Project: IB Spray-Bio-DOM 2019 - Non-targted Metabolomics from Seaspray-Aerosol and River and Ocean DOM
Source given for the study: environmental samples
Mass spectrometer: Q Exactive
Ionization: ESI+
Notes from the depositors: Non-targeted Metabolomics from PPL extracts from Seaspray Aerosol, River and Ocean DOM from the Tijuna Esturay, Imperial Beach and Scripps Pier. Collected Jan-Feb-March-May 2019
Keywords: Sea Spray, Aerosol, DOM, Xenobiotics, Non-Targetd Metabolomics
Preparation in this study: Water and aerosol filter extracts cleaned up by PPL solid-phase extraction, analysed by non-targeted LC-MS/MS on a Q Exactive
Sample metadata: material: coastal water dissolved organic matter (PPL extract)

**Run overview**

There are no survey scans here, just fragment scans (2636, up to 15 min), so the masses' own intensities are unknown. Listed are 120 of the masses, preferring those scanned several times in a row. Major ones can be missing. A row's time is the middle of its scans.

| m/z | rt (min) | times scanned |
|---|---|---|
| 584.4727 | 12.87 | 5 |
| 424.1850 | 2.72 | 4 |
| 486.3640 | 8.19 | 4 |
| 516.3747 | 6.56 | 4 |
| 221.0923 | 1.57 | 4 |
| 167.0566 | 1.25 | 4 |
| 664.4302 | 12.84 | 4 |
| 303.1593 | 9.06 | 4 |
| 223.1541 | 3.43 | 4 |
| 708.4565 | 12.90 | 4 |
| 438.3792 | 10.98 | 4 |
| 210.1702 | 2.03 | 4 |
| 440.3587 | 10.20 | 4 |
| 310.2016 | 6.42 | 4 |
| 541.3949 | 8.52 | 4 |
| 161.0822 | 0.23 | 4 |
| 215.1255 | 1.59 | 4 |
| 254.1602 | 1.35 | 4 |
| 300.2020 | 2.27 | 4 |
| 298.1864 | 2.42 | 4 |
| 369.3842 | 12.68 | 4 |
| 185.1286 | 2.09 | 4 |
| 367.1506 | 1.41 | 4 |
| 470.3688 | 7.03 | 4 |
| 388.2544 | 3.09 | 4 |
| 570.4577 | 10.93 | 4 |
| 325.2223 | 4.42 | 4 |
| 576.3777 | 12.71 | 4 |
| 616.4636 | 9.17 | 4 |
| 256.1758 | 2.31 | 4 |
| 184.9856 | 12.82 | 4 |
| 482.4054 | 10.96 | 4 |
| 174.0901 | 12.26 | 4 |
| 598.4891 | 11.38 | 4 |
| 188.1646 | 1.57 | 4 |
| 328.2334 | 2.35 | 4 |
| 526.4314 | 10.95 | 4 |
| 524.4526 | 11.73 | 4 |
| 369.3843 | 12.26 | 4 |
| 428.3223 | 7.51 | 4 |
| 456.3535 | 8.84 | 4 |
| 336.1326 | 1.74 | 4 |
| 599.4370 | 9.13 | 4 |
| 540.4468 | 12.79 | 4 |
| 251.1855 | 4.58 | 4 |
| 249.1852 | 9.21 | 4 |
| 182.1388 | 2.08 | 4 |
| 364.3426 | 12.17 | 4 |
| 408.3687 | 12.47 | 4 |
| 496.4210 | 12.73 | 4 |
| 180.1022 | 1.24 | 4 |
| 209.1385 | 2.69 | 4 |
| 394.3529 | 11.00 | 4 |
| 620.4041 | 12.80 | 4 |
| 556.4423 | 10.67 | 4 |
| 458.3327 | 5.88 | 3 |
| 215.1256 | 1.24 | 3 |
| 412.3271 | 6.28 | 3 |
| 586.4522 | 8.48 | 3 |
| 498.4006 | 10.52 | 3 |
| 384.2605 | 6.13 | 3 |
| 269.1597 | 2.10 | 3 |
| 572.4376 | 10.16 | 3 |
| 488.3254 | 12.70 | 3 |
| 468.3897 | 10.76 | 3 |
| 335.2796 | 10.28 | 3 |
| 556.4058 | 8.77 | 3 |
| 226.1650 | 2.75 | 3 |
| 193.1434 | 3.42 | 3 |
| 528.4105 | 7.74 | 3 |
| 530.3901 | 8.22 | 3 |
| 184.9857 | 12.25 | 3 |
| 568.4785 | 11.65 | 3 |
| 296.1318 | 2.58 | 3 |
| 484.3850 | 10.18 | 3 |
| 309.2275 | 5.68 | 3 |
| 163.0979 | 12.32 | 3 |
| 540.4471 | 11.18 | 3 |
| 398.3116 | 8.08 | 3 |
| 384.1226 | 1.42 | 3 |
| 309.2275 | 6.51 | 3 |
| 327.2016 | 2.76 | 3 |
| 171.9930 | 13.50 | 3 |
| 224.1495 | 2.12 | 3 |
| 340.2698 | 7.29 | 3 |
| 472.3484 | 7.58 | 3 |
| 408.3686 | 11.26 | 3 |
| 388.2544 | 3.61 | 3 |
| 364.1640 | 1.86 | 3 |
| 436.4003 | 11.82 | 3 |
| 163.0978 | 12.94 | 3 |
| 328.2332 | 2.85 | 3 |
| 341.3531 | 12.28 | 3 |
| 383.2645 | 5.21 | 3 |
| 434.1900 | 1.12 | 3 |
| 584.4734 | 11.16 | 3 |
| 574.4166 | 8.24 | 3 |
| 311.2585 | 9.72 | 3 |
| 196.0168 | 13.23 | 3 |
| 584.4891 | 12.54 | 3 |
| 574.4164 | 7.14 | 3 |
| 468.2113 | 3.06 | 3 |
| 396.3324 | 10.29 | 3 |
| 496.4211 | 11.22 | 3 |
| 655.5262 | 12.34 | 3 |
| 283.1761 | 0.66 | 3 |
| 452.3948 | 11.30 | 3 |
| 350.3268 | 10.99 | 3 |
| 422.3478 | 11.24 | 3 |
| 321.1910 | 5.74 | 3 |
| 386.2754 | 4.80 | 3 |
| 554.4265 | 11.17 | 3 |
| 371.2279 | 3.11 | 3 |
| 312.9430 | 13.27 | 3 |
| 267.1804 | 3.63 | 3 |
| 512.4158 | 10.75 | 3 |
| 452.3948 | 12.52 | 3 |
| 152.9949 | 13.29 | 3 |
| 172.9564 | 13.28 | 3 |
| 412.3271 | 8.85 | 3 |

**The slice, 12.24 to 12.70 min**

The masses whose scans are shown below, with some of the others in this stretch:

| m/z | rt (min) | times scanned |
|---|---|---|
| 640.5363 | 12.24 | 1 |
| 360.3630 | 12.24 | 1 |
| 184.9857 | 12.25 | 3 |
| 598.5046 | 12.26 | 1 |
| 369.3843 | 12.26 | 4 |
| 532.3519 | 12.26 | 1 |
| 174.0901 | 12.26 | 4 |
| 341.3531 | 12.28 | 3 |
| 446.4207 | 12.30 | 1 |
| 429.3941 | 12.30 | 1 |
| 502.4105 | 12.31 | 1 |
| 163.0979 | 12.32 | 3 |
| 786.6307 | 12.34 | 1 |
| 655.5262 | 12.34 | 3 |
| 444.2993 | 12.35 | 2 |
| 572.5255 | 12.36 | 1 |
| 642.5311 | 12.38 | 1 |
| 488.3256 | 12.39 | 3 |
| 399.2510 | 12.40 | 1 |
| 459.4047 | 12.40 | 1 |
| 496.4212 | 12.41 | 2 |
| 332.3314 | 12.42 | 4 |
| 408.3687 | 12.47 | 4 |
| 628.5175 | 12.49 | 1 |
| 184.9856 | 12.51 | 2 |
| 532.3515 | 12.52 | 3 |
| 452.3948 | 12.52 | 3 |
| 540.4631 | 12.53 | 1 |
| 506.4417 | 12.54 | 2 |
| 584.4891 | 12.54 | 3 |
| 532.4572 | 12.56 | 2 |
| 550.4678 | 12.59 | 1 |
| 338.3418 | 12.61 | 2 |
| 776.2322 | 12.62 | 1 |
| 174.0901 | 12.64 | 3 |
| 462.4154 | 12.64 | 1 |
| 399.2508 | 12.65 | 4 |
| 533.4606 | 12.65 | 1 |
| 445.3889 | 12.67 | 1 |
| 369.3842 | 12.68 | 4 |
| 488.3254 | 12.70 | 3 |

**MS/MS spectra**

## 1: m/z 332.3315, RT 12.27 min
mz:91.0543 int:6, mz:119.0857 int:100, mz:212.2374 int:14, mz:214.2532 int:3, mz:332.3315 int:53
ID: Ion formula C23H42N+; adduct and structure open. Likely class: Benzene and substituted derivatives.
Peak assignments: 332.3315 precursor; 212.2374 C14H30N+; 119.0857 C9H11+; 91.0543 C7H7+

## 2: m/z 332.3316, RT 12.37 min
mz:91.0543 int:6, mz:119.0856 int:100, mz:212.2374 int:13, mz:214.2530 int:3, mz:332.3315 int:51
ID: Ion formula C23H42N+; adduct and structure open. Likely class: Benzene and substituted derivatives.
Peak assignments: 332.3315 precursor; 212.2374 C14H30N+; 119.0856 C9H11+; 91.0543 C7H7+

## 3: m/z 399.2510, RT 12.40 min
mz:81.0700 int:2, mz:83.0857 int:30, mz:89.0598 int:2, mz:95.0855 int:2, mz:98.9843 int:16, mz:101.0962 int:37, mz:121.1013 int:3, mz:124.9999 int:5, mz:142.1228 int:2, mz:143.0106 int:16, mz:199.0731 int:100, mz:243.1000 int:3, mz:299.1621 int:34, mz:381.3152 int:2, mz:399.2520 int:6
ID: C18H39O7P, seen as [M+H]+. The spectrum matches Tri(butoxyethyl)phosphate, CCCCOCCOP(=O)(OCCOCCCC)OCCOCCCC (MSI level 2). Class: Organic acids and derivatives > Organic phosphoric acids and derivatives.
Peak assignments: 399.2520 precursor; 299.1621 C12H28O6P+ from *OP(=O)(OCCOCCCC)OCCOCCCC; 243.1000 C8H20O6P+; 199.0731 C6H16O5P+; 143.0106 C2H8O5P+; 124.9999 C2H6O4P+; 101.0962 C6H13O+ from *CCOCCCC; 98.9843 H4O4P+; 83.0857 C6H11+

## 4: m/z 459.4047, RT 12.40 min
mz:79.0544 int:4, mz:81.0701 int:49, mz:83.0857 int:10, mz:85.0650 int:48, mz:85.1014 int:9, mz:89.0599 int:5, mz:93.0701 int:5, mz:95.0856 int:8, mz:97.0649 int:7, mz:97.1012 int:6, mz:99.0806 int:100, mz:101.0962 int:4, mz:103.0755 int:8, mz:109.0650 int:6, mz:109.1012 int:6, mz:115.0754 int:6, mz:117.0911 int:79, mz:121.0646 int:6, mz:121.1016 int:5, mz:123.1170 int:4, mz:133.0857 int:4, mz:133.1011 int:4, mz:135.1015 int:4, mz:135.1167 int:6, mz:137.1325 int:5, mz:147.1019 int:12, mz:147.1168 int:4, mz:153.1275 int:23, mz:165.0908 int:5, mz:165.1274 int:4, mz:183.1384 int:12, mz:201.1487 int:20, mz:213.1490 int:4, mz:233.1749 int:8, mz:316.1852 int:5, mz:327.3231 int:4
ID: Tentative composition C27H55O5+.
Peak assignments: 233.1749 C12H25O4+; 213.1490 C12H21O3+; 201.1487 C11H21O3+; 183.1384 C11H19O2+; 165.0908 C10H13O2+; 153.1275 C10H17O+; 147.1168 C11H15+; 147.1019 C7H15O3+; 137.1325 C10H17+; 135.1167 C10H15+; 135.1015 C6H15O3+; 121.1016 C9H13+; 121.0646 C8H9O+; 117.0911 C6H13O2+; 115.0754 C6H11O2+; 109.1012 C8H13+; 109.0650 C7H9O+; 103.0755 C5H11O2+; 99.0806 C6H11O+; 97.1012 C7H13+; 97.0649 C6H9O+; 95.0856 C7H11+; 93.0701 C7H9+; 85.1014 C6H13+; 85.0650 C5H9O+; 83.0857 C6H11+; 81.0701 C6H9+; 79.0544 C6H7+

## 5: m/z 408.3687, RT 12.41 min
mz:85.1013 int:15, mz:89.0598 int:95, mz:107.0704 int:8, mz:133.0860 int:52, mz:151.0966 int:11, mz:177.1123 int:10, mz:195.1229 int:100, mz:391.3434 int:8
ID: C22H50NO5+; most likely C22H46O5 as [M+NH4]+. No structure assigned. Likely class: Organooxygen compounds.
Candidates for C22H46O5 [M+NH4]+, with the chance of each: 2-[2-[2-(2-tetradecoxyethoxy)ethoxy]ethoxy]ethanol, CCCCCCCCCCCCCCOCCOCCOCCOCCO: 0.61; not listed: 0.39
Peak assignments: 391.3434 C22H47O5+ (NH3 lost); 195.1229 C8H19O5+; 151.0966 C6H15O4+; 107.0704 C4H11O3+; 85.1013 C6H13+

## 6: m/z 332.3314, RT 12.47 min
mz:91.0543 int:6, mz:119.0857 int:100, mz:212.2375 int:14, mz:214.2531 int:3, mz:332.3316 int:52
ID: Ion formula C23H42N+; adduct and structure open. Likely class: Benzene and substituted derivatives.
Peak assignments: 332.3316 precursor; 212.2375 C14H30N+; 119.0857 C9H11+; 91.0543 C7H7+

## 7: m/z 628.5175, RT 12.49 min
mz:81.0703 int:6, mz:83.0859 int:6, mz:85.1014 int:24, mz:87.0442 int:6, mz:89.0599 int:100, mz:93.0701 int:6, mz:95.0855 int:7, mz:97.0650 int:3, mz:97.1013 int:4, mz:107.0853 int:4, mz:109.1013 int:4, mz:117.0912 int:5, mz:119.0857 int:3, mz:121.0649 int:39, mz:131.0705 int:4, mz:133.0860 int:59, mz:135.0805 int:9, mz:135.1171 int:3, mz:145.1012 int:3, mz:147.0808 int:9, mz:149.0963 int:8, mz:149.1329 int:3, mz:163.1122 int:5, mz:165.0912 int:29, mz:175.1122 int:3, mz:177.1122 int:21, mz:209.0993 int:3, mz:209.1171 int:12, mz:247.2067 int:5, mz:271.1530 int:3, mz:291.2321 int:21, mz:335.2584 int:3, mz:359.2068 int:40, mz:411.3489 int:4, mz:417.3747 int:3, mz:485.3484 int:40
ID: [M+NH4]+ of C36H66O7; a weak lead is CCCCCCCCCCCCCCCCCCc1ccc(OCCOCCOCCOCCOCCOCCO)cc1 or something close to it.
Candidates for C36H66O7 [M+NH4]+, with the chance of each: CCCCCCCCCCCCCCCCCCc1ccc(OCCOCCOCCOCCOCCOCCO)cc1: 0.32; not listed: 0.68
Peak assignments: 485.3484 C27H49O7+; 359.2068 C18H31O7+; 291.2321 C19H31O2+; 247.2067 C17H27O+; 209.1171 C12H17O3+; 165.0912 C10H13O2+; 163.1122 C11H15O+; 149.0963 C10H13O+; 147.0808 C10H11O+; 135.0805 C9H11O+; 131.0705 C6H11O3+; 121.0649 C8H9O+; 117.0912 C6H13O2+; 109.1013 C8H13+; 107.0853 C8H11+; 95.0855 C7H11+; 93.0701 C7H9+; 87.0442 C4H7O2+; 85.1014 C6H13+; 83.0859 C6H11+; 81.0703 C6H9+

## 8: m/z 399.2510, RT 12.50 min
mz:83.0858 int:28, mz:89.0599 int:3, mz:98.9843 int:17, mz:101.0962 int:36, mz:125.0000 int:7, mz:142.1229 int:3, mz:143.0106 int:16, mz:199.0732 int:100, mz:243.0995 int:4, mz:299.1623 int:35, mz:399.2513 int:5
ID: Putatively Tri(butoxyethyl)phosphate (C18H39O7P, [M+H]+): CCCCOCCOP(=O)(OCCOCCCC)OCCOCCCC. Belongs to Organic acids and derivatives > Organic phosphoric acids and derivatives.
Peak assignments: 399.2513 precursor; 299.1623 C12H28O6P+ from *OP(=O)(OCCOCCCC)OCCOCCCC; 243.0995 C8H20O6P+; 199.0732 C6H16O5P+; 143.0106 C2H8O5P+; 125.0000 C2H6O4P+; 101.0962 C6H13O+ from *CCOCCCC; 98.9843 H4O4P+; 83.0858 C6H11+

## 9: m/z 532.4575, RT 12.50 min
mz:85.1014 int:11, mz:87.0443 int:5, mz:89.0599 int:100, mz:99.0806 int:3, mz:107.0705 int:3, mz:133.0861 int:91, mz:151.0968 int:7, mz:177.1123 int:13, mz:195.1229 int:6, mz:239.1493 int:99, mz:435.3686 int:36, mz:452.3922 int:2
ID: C30H62NO6+; most likely C30H58O6 as [M+NH4]+. No structure assigned.
Peak assignments: 435.3686 C24H51O6+ (C6H11N lost); 239.1493 C10H23O6+; 195.1229 C8H19O5+; 151.0968 C6H15O4+; 87.0443 C4H7O2+; 85.1014 C6H13+

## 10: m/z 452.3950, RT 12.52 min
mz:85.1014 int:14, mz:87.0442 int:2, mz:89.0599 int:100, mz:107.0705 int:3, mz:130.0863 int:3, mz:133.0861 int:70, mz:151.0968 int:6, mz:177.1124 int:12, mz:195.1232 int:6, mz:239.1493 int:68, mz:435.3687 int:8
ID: C24H54NO6+; most likely C24H50O6 as [M+NH4]+. No structure assigned. Likely class: Organooxygen compounds.
Candidates for C24H50O6 [M+NH4]+, with the chance of each: CCCCCCCCCCCCCCOCCOCCOCCOCCOCCO: 0.55; not listed: 0.45
Peak assignments: 435.3687 C24H51O6+ (NH3 lost); 239.1493 C10H23O6+; 195.1232 C8H19O5+; 151.0968 C6H15O4+; 85.1014 C6H13+

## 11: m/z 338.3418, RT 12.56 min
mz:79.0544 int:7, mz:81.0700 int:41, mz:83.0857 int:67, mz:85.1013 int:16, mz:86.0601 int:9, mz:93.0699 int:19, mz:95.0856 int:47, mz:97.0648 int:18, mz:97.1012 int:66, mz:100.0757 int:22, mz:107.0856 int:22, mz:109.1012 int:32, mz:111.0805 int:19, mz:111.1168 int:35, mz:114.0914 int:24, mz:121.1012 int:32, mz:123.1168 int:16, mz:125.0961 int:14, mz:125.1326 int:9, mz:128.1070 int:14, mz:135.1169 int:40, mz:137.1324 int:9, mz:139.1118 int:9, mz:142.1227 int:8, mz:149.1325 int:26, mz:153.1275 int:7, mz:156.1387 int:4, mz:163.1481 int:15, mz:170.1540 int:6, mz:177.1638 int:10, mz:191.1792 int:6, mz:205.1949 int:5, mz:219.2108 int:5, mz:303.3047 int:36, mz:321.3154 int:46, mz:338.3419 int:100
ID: C22H44NO+; most likely C22H43NO as [M+H]+. No structure assigned. Likely class: Fatty Acyls.
Peak assignments: 338.3419 precursor; 321.3154 C22H41O+ (NH3 lost); 303.3047 C22H39+ (H2O + NH3 lost); 177.1638 C13H21+; 170.1540 C10H20NO+; 163.1481 C12H19+; 156.1387 C9H18NO+; 153.1275 C10H17O+; 149.1325 C11H17+; 142.1227 C8H16NO+; 139.1118 C9H15O+; 137.1324 C10H17+; 135.1169 C10H15+; 128.1070 C7H14NO+; 125.1326 C9H17+; 125.0961 C8H13O+; 123.1168 C9H15+; 121.1012 C9H13+; 114.0914 C6H12NO+; 111.1168 C8H15+; 111.0805 C7H11O+; 109.1012 C8H13+; 107.0856 C8H11+; 100.0757 C5H10NO+; 97.1012 C7H13+; 97.0648 C6H9O+; 95.0856 C7H11+; 93.0699 C7H9+; 86.0601 C4H8NO+; 85.1013 C6H13+; 83.0857 C6H11+; 81.0700 C6H9+; 79.0544 C6H7+

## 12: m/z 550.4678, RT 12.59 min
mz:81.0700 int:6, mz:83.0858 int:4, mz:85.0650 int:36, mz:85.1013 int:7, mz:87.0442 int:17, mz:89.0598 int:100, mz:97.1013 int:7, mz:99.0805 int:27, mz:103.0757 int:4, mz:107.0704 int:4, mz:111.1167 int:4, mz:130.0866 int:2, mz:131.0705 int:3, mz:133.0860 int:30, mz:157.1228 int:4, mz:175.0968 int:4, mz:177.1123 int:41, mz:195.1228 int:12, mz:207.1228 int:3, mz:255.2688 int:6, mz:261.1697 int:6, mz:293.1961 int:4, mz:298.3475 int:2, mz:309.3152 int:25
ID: C30H64NO7+; most likely C30H60O7 as [M+NH4]+. No structure assigned.
Peak assignments: 261.1697 C13H25O5+; 255.2688 C17H35O+; 195.1228 C8H19O5+; 99.0805 C6H11O+; 97.1013 C7H13+; 87.0442 C4H7O2+; 85.1013 C6H13+; 85.0650 C5H9O+; 83.0858 C6H11+; 81.0700 C6H9+

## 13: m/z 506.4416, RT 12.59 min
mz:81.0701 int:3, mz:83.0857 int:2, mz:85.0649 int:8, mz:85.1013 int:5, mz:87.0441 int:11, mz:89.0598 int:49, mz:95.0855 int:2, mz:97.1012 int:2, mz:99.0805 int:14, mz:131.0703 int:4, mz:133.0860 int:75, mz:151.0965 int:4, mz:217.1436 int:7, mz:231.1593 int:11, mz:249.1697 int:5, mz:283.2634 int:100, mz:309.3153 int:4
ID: Tentative composition C28H60NO6+.
Peak assignments: 249.1697 C12H25O5+; 231.1593 C12H23O4+; 217.1436 C11H21O4+; 151.0965 C6H15O4+; 99.0805 C6H11O+; 87.0441 C4H7O2+; 85.1013 C6H13+; 85.0649 C5H9O+

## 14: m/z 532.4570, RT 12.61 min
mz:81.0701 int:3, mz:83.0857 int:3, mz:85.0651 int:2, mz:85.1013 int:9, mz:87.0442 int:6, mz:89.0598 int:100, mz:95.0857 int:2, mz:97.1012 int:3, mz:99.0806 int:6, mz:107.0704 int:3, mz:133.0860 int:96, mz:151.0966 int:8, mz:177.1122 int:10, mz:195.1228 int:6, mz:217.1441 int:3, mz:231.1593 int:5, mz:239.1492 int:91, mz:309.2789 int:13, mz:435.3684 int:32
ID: C30H62NO6+; most likely C30H58O6 as [M+NH4]+. No structure assigned.
Peak assignments: 435.3684 C24H51O6+ (C6H11N lost); 239.1492 C10H23O6+; 231.1593 C12H23O4+; 195.1228 C8H19O5+; 151.0966 C6H15O4+; 99.0806 C6H11O+; 87.0442 C4H7O2+; 85.1013 C6H13+

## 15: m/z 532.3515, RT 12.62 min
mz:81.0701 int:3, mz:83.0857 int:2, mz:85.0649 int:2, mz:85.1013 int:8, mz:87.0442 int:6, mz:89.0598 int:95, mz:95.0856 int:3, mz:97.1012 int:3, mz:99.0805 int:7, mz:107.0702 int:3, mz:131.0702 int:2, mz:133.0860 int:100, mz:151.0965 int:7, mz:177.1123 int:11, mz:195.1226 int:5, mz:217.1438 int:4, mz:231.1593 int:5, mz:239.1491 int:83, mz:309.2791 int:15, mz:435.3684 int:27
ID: [M+NH4]+ of C24H50O9S; a weak lead is CCCCCCCCCCCCCCOCCOCCOCCOCCOCCOS(=O)(=O)O or something close to it. Likely class: Organic sulfuric acids and derivatives.
Peak assignments: 435.3684 C24H51O6+ (H3NO3S lost); 239.1491 C10H23O6+; 231.1593 C12H23O4+; 195.1226 C8H19O5+; 177.1123 C8H17O4+; 151.0965 C6H15O4+; 99.0805 C6H11O+; 89.0598 C4H9O2+; 87.0442 C4H7O2+; 85.1013 C6H13+

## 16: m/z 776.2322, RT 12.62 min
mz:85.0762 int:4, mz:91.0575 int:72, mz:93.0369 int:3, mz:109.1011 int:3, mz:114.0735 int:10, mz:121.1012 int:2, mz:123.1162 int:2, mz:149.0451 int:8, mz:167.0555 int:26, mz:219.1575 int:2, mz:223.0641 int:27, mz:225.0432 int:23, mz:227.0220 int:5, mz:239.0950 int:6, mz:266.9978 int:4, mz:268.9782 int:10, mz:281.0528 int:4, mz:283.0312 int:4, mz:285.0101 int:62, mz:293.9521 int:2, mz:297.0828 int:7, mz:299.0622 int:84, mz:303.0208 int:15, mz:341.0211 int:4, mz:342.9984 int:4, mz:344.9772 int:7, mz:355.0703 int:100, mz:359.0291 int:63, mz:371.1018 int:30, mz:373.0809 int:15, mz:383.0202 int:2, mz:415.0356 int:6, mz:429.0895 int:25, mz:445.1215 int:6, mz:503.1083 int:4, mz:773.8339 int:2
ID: Reads as siloxane background ion.

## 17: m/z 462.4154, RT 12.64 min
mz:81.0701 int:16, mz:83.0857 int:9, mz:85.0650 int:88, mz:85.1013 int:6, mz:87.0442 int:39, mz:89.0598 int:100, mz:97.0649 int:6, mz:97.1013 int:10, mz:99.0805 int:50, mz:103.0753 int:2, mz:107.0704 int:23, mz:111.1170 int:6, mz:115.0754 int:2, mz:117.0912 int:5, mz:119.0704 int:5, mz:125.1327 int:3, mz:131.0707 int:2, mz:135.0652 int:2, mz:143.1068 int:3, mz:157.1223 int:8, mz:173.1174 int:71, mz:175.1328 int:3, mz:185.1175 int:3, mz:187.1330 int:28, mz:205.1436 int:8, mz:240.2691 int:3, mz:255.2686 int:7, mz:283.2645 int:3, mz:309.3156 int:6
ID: C26H56NO5+; most likely C26H52O5 as [M+NH4]+. No structure assigned.
Peak assignments: 255.2686 C17H35O+; 205.1436 C10H21O4+; 187.1330 C10H19O3+; 173.1174 C9H17O3+; 157.1223 C9H17O2+; 119.0704 C5H11O3+; 117.0912 C6H13O2+; 111.1170 C8H15+; 107.0704 C4H11O3+; 99.0805 C6H11O+; 97.1013 C7H13+; 97.0649 C6H9O+; 87.0442 C4H7O2+; 85.1013 C6H13+; 85.0650 C5H9O+; 83.0857 C6H11+; 81.0701 C6H9+

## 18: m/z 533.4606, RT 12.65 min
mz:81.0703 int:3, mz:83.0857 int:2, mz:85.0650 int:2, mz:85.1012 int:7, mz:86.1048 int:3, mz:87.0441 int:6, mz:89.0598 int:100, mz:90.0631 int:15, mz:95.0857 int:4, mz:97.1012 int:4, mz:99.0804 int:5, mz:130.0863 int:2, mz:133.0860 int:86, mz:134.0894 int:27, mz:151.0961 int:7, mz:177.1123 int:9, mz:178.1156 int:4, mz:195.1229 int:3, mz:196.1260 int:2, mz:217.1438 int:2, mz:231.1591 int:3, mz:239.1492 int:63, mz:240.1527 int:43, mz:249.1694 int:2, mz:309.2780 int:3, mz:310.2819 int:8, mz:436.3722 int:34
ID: C30H62NO6+; most likely C30H58O6 as [M+NH4]+. No structure assigned. What was isolated is the M+1 isotope of that ion.

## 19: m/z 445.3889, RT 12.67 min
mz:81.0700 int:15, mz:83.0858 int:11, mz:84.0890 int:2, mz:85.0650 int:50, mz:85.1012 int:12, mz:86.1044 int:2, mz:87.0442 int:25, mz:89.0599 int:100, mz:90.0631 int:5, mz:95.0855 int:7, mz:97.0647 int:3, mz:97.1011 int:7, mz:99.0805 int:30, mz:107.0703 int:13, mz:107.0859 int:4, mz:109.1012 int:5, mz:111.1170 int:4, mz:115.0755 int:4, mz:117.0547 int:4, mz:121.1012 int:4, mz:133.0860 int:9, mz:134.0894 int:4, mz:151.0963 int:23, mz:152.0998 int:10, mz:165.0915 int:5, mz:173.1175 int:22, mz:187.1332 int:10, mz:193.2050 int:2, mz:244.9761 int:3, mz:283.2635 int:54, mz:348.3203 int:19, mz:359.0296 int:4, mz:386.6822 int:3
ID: Elutes with scan 17, and together they fit one molecule, C26H52O5, as [M+NH4]+ there and [M+H]+ here. The ion is then C26H53O5+.
Peak assignments: 283.2635 C18H35O2+; 187.1332 C10H19O3+; 173.1175 C9H17O3+; 165.0915 C10H13O2+; 151.0963 C6H15O4+; 121.1012 C9H13+; 117.0547 C5H9O3+; 111.1170 C8H15+; 109.1012 C8H13+; 107.0703 C4H11O3+; 99.0805 C6H11O+; 97.1011 C7H13+; 95.0855 C7H11+; 87.0442 C4H7O2+; 85.1012 C6H13+; 85.0650 C5H9O+; 83.0858 C6H11+; 81.0700 C6H9+

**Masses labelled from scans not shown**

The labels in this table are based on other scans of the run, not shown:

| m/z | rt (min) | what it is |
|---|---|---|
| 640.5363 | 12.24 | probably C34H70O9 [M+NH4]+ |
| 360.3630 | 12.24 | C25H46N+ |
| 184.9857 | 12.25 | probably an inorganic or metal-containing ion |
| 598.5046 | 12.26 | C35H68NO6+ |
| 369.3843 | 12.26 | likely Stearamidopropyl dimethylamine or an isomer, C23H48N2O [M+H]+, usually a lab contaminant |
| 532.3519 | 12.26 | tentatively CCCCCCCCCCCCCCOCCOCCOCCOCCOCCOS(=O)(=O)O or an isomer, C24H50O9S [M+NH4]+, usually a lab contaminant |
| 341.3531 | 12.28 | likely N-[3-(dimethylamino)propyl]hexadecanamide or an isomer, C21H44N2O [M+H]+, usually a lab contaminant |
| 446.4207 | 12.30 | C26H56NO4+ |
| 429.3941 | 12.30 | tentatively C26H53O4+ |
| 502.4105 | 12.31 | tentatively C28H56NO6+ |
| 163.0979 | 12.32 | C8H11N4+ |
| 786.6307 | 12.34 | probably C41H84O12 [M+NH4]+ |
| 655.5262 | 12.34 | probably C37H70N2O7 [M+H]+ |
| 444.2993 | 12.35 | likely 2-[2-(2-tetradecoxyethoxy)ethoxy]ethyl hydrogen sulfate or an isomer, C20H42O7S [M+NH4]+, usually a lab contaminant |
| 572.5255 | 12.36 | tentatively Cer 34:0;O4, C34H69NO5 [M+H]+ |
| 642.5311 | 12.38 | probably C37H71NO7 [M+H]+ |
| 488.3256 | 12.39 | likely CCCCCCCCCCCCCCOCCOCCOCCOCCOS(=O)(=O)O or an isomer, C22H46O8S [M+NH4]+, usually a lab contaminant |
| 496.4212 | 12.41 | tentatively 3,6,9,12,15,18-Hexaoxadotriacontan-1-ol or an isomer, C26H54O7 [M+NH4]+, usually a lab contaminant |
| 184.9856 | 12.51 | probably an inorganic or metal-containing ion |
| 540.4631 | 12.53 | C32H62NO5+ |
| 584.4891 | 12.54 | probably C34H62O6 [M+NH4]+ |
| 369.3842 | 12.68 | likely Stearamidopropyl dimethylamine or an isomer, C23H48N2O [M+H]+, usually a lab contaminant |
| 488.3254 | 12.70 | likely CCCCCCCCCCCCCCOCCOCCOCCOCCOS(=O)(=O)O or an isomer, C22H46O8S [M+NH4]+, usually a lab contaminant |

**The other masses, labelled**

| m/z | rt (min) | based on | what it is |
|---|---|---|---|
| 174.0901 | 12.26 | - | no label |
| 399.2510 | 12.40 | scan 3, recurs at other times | putatively Tri(butoxyethyl)phosphate, C18H39O7P [M+H]+, usually a lab contaminant (perhaps background, or a peak's tail) |
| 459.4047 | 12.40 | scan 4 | tentatively C27H55O5+ |
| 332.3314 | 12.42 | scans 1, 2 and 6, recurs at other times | C23H42N+ (perhaps background, or a peak's tail) |
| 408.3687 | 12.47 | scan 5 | probably C22H46O5 [M+NH4]+, in a PEG-type series, so probably a contaminant |
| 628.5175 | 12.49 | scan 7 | tentatively CCCCCCCCCCCCCCCCCCc1ccc(OCCOCCOCCOCCOCCOCCO)cc1 or an isomer, C36H66O7 [M+NH4]+, usually a lab contaminant |
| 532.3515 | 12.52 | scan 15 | tentatively CCCCCCCCCCCCCCOCCOCCOCCOCCOCCOS(=O)(=O)O or an isomer, C24H50O9S [M+NH4]+, usually a lab contaminant |
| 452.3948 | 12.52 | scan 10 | probably C24H50O6 [M+NH4]+, in a PEG-type series, so probably a contaminant |
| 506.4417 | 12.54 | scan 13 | tentatively C28H60NO6+ |
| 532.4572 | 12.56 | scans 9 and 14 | probably C30H58O6 [M+NH4]+ |
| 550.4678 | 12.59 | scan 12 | probably C30H60O7 [M+NH4]+ |
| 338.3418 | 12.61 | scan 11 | probably C22H43NO [M+H]+ |
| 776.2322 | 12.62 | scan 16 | probably a siloxane background ion |
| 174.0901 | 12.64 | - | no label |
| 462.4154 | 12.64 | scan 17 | probably C26H52O5 [M+NH4]+ |
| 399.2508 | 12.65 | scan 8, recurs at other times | putatively Tri(butoxyethyl)phosphate, C18H39O7P [M+H]+, usually a lab contaminant (perhaps background, or a peak's tail) |
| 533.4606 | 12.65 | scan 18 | perhaps an isotope peak of C30H62NO6+ |
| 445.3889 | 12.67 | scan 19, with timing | probably [M+H]+ of the molecule that gives 462.4154 (C26H52O5) |

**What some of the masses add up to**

- At 12.64 min, 2 masses probably come from one molecule, C26H52O5: 462.4154 [M+NH4]+ and 445.3889 [M+H]+.